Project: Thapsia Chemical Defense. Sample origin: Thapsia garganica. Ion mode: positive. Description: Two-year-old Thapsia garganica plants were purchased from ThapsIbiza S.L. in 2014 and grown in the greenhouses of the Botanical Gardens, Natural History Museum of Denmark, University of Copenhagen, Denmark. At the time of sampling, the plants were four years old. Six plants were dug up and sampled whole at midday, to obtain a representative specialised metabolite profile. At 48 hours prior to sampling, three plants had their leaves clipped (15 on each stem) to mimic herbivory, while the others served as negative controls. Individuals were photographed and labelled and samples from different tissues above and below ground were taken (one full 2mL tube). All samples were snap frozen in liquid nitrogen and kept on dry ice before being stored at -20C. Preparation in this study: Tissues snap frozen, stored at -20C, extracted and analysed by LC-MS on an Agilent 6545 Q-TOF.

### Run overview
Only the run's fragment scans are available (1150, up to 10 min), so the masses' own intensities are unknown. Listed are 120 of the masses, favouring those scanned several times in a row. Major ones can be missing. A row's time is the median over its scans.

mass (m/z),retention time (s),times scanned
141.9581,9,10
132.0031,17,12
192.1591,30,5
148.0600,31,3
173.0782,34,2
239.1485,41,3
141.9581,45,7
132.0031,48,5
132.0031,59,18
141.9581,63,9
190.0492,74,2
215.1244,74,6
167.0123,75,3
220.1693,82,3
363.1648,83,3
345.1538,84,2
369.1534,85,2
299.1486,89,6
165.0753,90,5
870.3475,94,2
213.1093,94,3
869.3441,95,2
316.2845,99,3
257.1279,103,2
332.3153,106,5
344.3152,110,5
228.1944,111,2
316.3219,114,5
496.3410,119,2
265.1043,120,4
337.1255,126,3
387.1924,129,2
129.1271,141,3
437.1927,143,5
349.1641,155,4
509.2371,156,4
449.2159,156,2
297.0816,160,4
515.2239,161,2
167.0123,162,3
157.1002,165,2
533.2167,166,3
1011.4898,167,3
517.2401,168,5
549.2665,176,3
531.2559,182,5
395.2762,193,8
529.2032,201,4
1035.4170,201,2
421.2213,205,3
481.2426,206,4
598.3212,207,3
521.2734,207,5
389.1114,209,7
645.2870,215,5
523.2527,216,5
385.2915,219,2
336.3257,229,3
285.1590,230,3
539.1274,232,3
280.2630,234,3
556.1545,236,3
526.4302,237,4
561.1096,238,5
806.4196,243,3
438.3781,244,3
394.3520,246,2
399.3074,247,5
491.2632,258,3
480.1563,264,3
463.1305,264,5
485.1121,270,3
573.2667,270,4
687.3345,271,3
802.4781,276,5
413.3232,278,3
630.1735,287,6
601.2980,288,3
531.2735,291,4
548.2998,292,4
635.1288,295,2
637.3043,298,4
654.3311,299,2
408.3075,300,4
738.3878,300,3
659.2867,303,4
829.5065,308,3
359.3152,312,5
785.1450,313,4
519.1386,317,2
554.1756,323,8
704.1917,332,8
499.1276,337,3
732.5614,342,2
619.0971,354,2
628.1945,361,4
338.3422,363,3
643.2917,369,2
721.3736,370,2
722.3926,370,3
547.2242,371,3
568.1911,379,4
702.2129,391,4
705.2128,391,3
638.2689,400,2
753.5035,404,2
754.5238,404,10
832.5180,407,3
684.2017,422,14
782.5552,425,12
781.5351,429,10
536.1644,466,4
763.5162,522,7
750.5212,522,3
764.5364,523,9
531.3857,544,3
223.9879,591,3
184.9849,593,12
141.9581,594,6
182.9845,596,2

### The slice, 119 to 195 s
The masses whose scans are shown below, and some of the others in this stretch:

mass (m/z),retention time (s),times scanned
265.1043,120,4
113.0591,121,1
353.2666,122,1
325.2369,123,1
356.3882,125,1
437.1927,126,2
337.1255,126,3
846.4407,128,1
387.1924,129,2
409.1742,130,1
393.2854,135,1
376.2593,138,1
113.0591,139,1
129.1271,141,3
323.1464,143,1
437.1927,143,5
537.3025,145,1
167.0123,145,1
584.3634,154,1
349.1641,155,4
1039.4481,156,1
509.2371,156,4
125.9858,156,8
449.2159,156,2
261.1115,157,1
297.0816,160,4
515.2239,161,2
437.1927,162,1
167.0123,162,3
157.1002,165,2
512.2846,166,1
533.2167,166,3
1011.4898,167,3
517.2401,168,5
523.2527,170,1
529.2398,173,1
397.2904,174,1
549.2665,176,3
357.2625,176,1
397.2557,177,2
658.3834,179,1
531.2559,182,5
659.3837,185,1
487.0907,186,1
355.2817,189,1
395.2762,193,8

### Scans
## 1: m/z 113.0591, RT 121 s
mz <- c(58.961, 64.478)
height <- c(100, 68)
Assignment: Tentative composition C6H9O2+. A better scan would help confirm this. Much of the strong signal is not assigned to this ion.

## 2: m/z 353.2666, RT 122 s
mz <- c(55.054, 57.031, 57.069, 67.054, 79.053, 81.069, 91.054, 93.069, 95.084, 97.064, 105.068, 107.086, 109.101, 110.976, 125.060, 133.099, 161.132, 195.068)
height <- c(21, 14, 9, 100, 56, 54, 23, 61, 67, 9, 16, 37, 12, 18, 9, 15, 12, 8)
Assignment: Likely the lipid MG 18:3 (C21H36O4, [M+H]+).
Assigned peaks: 55.054 C4H7+; 57.069 C4H9+; 67.054 C5H7+; 79.053 C6H7+; 81.069 C6H9+; 91.054 C7H7+; 93.069 C7H9+; 95.084 C7H11+; 97.064 C6H9O+; 107.086 C8H11+; 109.101 C8H13+; 125.060 C7H9O2+; 161.132 C12H17+

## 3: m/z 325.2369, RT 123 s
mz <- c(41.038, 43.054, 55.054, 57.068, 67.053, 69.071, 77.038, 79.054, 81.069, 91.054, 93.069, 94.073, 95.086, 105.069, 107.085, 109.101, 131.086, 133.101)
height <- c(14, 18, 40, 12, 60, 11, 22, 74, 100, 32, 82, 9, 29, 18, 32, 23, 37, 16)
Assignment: Ion C19H33O4+, likely [M+H]+ of C19H32O4; structure open.
Assigned peaks: 41.038 C3H5+; 43.054 C3H7+; 55.054 C4H7+; 67.053 C5H7+; 69.071 C5H9+; 77.038 C6H5+; 79.054 C6H7+; 81.069 C6H9+; 91.054 C7H7+; 93.069 C7H9+; 95.086 C7H11+; 105.069 C8H9+; 107.085 C8H11+; 109.101 C8H13+; 131.086 C10H11+; 133.101 C10H13+

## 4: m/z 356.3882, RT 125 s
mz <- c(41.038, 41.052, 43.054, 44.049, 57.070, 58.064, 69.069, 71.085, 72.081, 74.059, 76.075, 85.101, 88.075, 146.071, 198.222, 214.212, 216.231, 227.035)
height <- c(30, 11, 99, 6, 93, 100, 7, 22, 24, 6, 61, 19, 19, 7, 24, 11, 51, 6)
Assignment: Ion C23H50NO+, likely [M]+ of C23H50NO; structure open.
Assigned peaks: 41.038 C3H5+; 43.054 C3H7+; 44.049 C2H6N+; 57.070 C4H9+; 58.064 C3H8N+; 69.069 C5H9+; 71.085 C5H11+; 72.081 C4H10N+; 74.059 C3H8NO+; 76.075 C3H10NO+; 85.101 C6H13+; 88.075 C4H10NO+; 198.222 C13H28N+; 216.231 C13H30NO+
Ranked candidates for C23H50NO [M]+: didecyl-(2-hydroxyethyl)-methylazanium, CCCCCCCCCC[N+](C)(CCO)CCCCCCCCCC (0.38); not listed (0.62)

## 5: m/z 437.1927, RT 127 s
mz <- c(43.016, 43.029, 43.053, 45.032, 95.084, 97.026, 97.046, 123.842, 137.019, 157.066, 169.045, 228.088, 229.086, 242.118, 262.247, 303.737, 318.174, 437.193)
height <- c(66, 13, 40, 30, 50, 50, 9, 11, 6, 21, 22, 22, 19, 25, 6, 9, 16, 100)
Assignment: Tentative composition C24H30NaO6+. A better scan would help confirm this.

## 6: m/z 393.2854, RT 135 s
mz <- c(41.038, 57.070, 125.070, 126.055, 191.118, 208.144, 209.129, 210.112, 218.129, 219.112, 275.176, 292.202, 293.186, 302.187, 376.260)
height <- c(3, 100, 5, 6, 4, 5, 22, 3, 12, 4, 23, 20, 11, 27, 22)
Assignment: [M+NH4]+ of C21H33N3O3, probably CC(C)(C)C(=O)Nc1cc(NC(=O)C(C)(C)C)cc(NC(=O)C(C)(C)C)c1.
Assigned peaks: 57.070 C4H9+; 125.070 C6H9N2O+; 126.055 C6H8NO2+; 208.144 C11H18N3O+; 209.129 C11H17N2O2+; 218.129 C12H16N3O+; 219.112 C12H15N2O2+; 275.176 C16H23N2O2+; 292.202 C16H26N3O2+; 293.186 C16H25N2O3+; 302.187 C19H26O3+•; 376.260 C21H34N3O3+ (loss of NH3)
Ranked candidates for C21H33N3O3 [M+NH4]+: CC(C)(C)C(=O)Nc1cc(NC(=O)C(C)(C)C)cc(NC(=O)C(C)(C)C)c1 (0.71); CC(C)(C)C(=O)Nc1cccc(NC(=O)C(C)(C)C)c1NC(=O)C(C)(C)C (0.04); not listed (0.25)

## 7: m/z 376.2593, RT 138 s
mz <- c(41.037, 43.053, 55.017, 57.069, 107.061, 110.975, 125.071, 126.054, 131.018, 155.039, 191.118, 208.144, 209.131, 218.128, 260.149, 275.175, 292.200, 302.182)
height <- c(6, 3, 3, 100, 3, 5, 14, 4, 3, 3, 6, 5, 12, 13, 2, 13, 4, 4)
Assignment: Appears at about the same time as scan 6, and the two masses fit one molecule, C21H33N3O3, as [M+NH4]+ there and [M+H]+ here. That would make the ion C21H34N3O3+.
Assigned peaks: 41.037 C3H5+; 57.069 C4H9+; 125.071 C6H9N2O+; 126.054 C6H8NO2+; 191.118 C11H15N2O+; 208.144 C11H18N3O+; 218.128 C12H16N3O+; 275.175 C16H23N2O2+; 292.200 C16H26N3O2+ (loss of C5H8O)
Ranked candidates for C21H33N3O3 [M+H]+: CC(C)(C)C(=O)Nc1cc(NC(=O)C(C)(C)C)cc(NC(=O)C(C)(C)C)c1 (0.27); not listed (0.73)

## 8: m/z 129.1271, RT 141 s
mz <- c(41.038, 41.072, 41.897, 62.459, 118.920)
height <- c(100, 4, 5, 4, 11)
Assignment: Ion C8H17O+, likely [M+H]+ of C8H16O; structure open. A better scan would help confirm this.
Assigned peaks: 41.038 C3H5+ (loss of C5H12O)

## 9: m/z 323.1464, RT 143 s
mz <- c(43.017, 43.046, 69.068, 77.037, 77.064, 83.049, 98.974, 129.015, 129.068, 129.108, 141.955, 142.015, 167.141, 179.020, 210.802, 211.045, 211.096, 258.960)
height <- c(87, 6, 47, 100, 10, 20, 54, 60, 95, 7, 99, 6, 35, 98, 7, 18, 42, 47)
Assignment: Tentative composition C15H24NaO6+. A better scan would help confirm this.
Assigned peaks: 43.017 C2H3O+; 77.037 C6H5+; 83.049 C5H7O+; 129.015 C3H6NaO4+; 167.141 C9H20NaO+; 211.096 C11H15O4+
Ranked candidates for C15H24O6 [M+Na]+: 2-[2-(2-prop-2-enoyloxypropoxy)propoxy]propyl prop-2-enoate, C=CC(=O)OCC(C)OCC(C)OCC(C)OC(=O)C=C (0.29); C=CC(=O)OCCOCC(C)(C)COCCOC(=O)C=C (0.03); not listed (0.68)

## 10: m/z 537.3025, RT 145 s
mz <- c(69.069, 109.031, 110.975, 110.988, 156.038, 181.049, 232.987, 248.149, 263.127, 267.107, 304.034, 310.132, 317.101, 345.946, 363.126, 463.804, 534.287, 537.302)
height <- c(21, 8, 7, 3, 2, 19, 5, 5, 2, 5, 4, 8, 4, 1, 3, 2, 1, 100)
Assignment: Tentative composition C27H46NaO9+. A better scan would help confirm this.
Assigned peaks: 69.069 C5H9+; 181.049 C9H9O4+; 267.107 C10H19O8+; 537.302 precursor

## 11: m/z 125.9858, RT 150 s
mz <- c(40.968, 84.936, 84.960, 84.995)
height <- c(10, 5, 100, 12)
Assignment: Likely inorganic or metal-containing ion. A better scan would help confirm this.

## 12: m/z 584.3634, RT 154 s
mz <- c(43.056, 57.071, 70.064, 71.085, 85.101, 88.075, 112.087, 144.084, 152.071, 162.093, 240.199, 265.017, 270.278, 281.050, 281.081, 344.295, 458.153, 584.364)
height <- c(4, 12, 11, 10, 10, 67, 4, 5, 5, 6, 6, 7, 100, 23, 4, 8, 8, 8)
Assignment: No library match. No formula scored well. Low-mass fragments fit 152.071 C8H10NO2+, 88.075 C4H10NO+, 85.101 C6H13+, 71.085 C5H11+, 70.064 C4H8N+, 57.071 C4H9+.

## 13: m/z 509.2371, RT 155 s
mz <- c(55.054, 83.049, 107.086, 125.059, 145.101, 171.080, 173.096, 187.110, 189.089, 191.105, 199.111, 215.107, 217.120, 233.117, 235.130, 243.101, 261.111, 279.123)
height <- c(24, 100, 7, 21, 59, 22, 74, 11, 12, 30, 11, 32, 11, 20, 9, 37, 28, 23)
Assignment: Formula C26H36O10, ion [M+H]+. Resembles Nortrilobolide (C12CC(OC(=O)C(C)=CC)C(C)=C1C1OC(=O)C(C)(O)C1(O)C(OC(=O)CCC)CC2(C)OC(C)=O) but not peak for peak; possibly an isomer.
Assigned peaks: 83.049 C5H7O+; 125.059 C7H9O2+; 145.101 C11H13+; 171.080 C12H11O+; 173.096 C12H13O+; 187.110 C13H15O+; 191.105 C12H15O2+; 199.111 C14H15O+; 215.107 C14H15O2+; 217.120 C14H17O2+; 233.117 C14H17O3+; 243.101 C15H15O3+; 261.111 C15H17O4+; 279.123 C15H19O5+

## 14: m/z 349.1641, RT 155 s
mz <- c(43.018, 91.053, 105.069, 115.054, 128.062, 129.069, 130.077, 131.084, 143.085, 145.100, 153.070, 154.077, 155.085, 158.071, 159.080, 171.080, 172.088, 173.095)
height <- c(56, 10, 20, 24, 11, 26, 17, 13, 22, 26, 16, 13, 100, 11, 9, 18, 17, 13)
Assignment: The ion is C19H25O6+. A better scan would help confirm this.
Assigned peaks: 43.018 C2H3O+; 91.053 C7H7+; 105.069 C8H9+; 115.054 C9H7+; 128.062 C10H8+•; 129.069 C10H9+; 130.077 C10H10+•; 143.085 C11H11+; 145.100 C11H13+; 153.070 C12H9+; 154.077 C12H10+•; 155.085 C12H11+; 159.080 C11H11O+; 171.080 C12H11O+; 172.088 C12H12O+•; 173.095 C12H13O+

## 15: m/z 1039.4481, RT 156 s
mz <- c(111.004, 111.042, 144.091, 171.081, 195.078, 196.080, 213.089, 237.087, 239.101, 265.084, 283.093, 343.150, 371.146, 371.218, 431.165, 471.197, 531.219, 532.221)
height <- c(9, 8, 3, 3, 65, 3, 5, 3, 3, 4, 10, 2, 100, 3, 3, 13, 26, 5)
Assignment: Comes out with scan 13, and the two masses fit one molecule, C26H36O10, as [M+H]+ there and [2M+Na]+ here. So this ion is probably C52H72NaO20+.
Assigned peaks: 111.004 C3H4NaO3+; 111.042 C4H8NaO2+; 195.078 C12H12NaO+; 283.093 C15H16NaO4+
Ranked candidates for C26H36O10 [2M+Na]+: Nortrilobolide, CC=C(C)C(=O)OC1CC2C(=C1C)C1OC(=O)C(C)(O)C1(O)C(OC(=O)CCC)CC2(C)OC(C)=O (0.24); not listed (0.76)

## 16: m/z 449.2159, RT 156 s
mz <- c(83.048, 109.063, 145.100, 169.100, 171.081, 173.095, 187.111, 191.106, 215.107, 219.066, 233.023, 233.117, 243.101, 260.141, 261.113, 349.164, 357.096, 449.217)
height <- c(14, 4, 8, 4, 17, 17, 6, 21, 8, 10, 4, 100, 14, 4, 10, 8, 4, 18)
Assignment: Tentative composition C24H33O8+. A better scan would help confirm this.
Assigned peaks: 83.048 C5H7O+; 171.081 C12H11O+; 173.095 C12H13O+; 187.111 C13H15O+; 191.106 C12H15O2+; 215.107 C14H15O2+; 219.066 C12H11O4+; 233.117 C14H17O3+; 243.101 C15H15O3+; 261.113 C15H17O4+; 349.164 C19H25O6+; 449.217 precursor
Ranked candidates for C24H32O8 [M+H]+: C=C1C(=O)OC2CC(C)C=CC(=O)C(C)(O)C(OC(=O)C3CC3)C(OC(=O)CC(C)C)C12 (0.10); C=C(C)C(=O)OC1C2C(=C)C(=O)OC2CC(C)C=CC(=O)C(C)(O)C1OC(=O)CC(C)C (0.08); not listed (0.82)

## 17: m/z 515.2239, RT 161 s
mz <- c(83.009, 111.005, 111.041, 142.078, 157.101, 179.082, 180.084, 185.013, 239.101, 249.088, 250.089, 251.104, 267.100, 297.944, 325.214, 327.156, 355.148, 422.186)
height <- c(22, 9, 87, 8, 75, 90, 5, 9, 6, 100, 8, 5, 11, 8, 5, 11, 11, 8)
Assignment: Tentative composition C26H36NaO9+. Another ion of the same compound would help confirm this.
Assigned peaks: 83.009 C2H4NaO2+; 111.005 C3H4NaO3+; 111.041 C4H8NaO2+; 157.101 C12H13+; 249.088 C15H14NaO2+; 251.104 C15H16NaO2+; 355.148 C19H24NaO5+

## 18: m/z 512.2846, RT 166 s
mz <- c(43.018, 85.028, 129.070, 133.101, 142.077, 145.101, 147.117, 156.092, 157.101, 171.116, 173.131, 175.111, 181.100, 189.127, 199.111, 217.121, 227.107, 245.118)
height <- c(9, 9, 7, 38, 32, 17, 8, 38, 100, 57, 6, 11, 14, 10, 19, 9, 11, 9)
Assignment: Ion C26H42NO9+, likely [M+NH4]+ of C26H38O9; structure open.
Assigned peaks: 43.018 C2H3O+; 85.028 C4H5O2+; 129.070 C10H9+; 133.101 C10H13+; 142.077 C11H10+•; 145.101 C11H13+; 147.117 C11H15+; 156.092 C12H12+•; 157.101 C12H13+; 171.116 C13H15+; 173.131 C13H17+; 175.111 C12H15O+; 181.100 C14H13+; 189.127 C13H17O+; 199.111 C14H15O+; 217.121 C14H17O2+; 227.107 C15H15O2+; 245.118 C15H17O3+

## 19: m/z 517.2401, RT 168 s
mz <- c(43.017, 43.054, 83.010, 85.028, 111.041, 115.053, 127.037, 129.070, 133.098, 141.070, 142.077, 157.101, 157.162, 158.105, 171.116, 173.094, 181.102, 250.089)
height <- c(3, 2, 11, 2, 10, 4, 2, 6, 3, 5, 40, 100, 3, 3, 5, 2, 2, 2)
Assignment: Elutes with scan 18, and the two masses fit one molecule, C26H38O9, as [M+NH4]+ there and [M+Na]+ here. So this ion is probably C26H38NaO9+.
Assigned peaks: 83.010 C2H4NaO2+; 111.041 C4H8NaO2+; 115.053 C9H7+; 129.070 C10H9+; 141.070 C11H9+; 142.077 C11H10+•; 157.101 C12H13+; 171.116 C13H15+

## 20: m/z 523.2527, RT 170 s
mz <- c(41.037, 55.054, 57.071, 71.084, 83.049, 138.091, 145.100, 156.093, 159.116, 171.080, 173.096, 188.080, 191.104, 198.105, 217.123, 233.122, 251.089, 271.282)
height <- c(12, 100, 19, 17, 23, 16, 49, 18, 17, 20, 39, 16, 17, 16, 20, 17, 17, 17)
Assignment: Ion C27H39O10+, likely [M+H]+ of C27H38O10; structure open. A better scan would help confirm this.
Assigned peaks: 55.054 C4H7+; 57.071 C4H9+; 71.084 C5H11+; 83.049 C5H7O+; 145.100 C11H13+; 156.093 C12H12+•; 159.116 C12H15+; 171.080 C12H11O+; 173.096 C12H13O+; 198.105 C14H14O+•; 217.123 C14H17O2+; 251.089 C13H15O5+
Ranked candidates for C27H38O10 [M+H]+: Trilobolide, CC=C(C)C(=O)OC1CC2C(=C1C)C1OC(=O)C(C)(O)C1(O)C(OC(=O)C(C)CC)CC2(C)OC(C)=O (0.16); C=C(C)C1(O)C(OC(=O)C(C)CC)CC2C(OC(C)=O)C(OC(=O)C=C(C)C)C(O)C3C(=O)OC1C23C (0.03); not listed (0.81)

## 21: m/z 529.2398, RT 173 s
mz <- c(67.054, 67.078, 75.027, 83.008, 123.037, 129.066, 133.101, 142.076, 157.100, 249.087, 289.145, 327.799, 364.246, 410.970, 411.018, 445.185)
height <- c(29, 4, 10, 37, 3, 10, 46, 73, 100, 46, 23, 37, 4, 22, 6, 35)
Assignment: Ion C27H38NaO9+, likely [M+Na]+ of C27H38O9; structure open. A better scan would help confirm this.
Assigned peaks: 67.054 C5H7+; 133.101 C10H13+; 142.076 C11H10+•; 157.100 C12H13+; 249.087 C15H14NaO2+
Ranked candidates for C27H38O9 [M+Na]+: CC=C(C)C(=O)OC1C=C(C)C2C3OC(=O)C(C)(O)C3C(OC(=O)C(C)CC)CC(C)(OC(C)=O)C12 (0.10); CC=C(C)C(=O)OC1CC2C(=C1C)C1OC(=O)C(C)(O)C1C(OC(=O)C(C)CC)CC2(C)OC(C)=O (0.04); not listed (0.86)

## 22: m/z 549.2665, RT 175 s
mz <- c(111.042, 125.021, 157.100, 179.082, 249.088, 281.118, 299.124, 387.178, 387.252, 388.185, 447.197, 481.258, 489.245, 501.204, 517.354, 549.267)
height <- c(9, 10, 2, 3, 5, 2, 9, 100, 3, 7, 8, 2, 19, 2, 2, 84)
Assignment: Tentative composition C27H42NaO10+.
Assigned peaks: 111.042 C4H8NaO2+; 125.021 C4H6NaO3+; 299.124 C16H20NaO4+; 387.178 C20H28NaO6+; 447.197 C22H32NaO8+; 489.245 C25H38NaO8+ (loss of C2H4O2); 549.267 precursor

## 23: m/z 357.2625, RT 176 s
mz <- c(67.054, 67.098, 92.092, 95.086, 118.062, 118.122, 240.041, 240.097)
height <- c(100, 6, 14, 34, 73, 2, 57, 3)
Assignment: Ion C20H37O5+, likely [M+H]+ of C20H36O5; structure open.
Assigned peaks: 67.054 C5H7+; 95.086 C7H11+
Ranked candidates for C20H36O5 [M+H]+: 13,14-dihydro Prostaglandin E1, CCCCCC(O)CCC1C(O)CC(=O)C1CCCCCCC(=O)O (0.23); not listed (0.77)

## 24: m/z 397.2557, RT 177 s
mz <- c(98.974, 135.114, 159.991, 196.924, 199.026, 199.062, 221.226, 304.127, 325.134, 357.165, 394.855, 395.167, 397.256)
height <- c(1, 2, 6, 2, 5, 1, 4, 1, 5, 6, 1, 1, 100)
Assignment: Tentative composition C22H37O6+. A better scan would help confirm this.

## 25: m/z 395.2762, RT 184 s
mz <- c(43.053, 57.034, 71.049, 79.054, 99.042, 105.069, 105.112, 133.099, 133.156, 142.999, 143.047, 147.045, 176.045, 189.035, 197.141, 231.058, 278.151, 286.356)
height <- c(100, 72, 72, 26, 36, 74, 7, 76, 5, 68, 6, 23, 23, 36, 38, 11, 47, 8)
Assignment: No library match. No formula scored well. Low-mass fragments fit 79.054 C6H7+, 57.034 C3H5O+, 43.053 C3H7+.

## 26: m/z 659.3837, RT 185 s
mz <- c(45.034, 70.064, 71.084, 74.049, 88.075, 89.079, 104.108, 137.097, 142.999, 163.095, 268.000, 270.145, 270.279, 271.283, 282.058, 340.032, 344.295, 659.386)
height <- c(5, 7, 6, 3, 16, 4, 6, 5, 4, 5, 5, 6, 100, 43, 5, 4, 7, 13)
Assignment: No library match. No formula scored well. Low-mass fragments fit 137.097 C9H13O+, 104.108 C5H14NO+, 88.075 C4H10NO+, 71.084 C5H11+, 70.064 C4H8N+, 45.034 C2H5O+.

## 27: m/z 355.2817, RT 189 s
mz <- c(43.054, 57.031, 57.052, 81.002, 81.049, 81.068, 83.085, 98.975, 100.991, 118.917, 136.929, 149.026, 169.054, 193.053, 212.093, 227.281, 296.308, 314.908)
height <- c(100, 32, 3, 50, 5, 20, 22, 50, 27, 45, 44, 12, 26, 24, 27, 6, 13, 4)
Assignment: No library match. No formula scored well. Low-mass fragments fit 83.085 C6H11+, 43.054 C3H7+.

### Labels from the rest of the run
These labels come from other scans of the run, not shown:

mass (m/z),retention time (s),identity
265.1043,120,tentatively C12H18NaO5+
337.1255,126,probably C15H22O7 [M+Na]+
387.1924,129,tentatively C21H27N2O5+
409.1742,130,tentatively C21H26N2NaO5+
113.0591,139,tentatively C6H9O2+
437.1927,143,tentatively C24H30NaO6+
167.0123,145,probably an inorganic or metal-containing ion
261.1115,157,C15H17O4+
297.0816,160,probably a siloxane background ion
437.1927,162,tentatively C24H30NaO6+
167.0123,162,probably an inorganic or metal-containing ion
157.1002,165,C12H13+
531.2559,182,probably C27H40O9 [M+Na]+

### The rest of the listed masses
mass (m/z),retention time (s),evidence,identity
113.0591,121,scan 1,tentatively C6H9O2+ (the spectrum may be mixed)
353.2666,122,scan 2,"likely MG 18:3, C21H36O4 [M+H]+"
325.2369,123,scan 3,probably C19H32O4 [M+H]+
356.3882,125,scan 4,probably C23H50NO [M]+
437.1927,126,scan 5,tentatively C24H30NaO6+
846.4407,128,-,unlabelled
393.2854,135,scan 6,"likely CC(C)(C)C(=O)Nc1cc(NC(=O)C(C)(C)C)cc(NC(=O)C(C)(C)C)c1, C21H33N3O3 [M+NH4]+, usually a lab contaminant"
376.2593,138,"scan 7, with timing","probably [M+H]+ of the molecule that gives 393.2854 (C21H33N3O3), usually a lab contaminant"
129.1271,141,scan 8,probably C8H16O [M+H]+
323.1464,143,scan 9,tentatively C15H24NaO6+
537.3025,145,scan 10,tentatively C27H46NaO9+
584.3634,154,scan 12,unlabelled
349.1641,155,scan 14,probably C19H25O6+
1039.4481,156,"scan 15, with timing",probably [2M+Na]+ of the molecule that gives 509.2371 (tentatively Nortrilobolide or an isomer)
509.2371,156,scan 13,"tentatively Nortrilobolide or an isomer, C26H36O10 [M+H]+"
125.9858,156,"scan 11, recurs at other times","probably an inorganic or metal-containing ion (perhaps background, or a peak's tail)"
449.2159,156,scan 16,tentatively C24H33O8+
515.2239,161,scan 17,tentatively C26H36NaO9+
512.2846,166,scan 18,probably C26H38O9 [M+NH4]+
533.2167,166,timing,probably [M+K]+ of the molecule that gives 512.2846 (C26H38O9)
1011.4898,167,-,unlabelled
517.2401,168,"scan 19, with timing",probably [M+Na]+ of the molecule that gives 512.2846 (C26H38O9)
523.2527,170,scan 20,probably C27H38O10 [M+H]+
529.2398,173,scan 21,probably C27H38O9 [M+Na]+
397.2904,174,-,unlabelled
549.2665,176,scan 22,tentatively C27H42NaO10+
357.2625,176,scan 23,probably C20H36O5 [M+H]+
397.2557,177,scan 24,tentatively C22H37O6+
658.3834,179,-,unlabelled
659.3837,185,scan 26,unlabelled
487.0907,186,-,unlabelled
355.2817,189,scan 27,unlabelled
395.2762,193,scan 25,unlabelled

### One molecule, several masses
- At 135 s, 2 masses probably come from one molecule, likely CC(C)(C)C(=O)Nc1cc(NC(=O)C(C)(C)C)cc(NC(=O)C(C)(C)C)c1 (C21H33N3O3), usually a lab contaminant: 393.2854 [M+NH4]+ and 376.2593 [M+H]+.
- At 156 s, 2 masses probably come from one molecule, tentatively Nortrilobolide or an isomer (C26H36O10): 509.2371 [M+H]+ and 1039.4481 [2M+Na]+.
- At 166 s, 3 masses probably come from one molecule, C26H38O9: 512.2846 [M+NH4]+, 517.2401 [M+Na]+ and 533.2167 [M+K]+.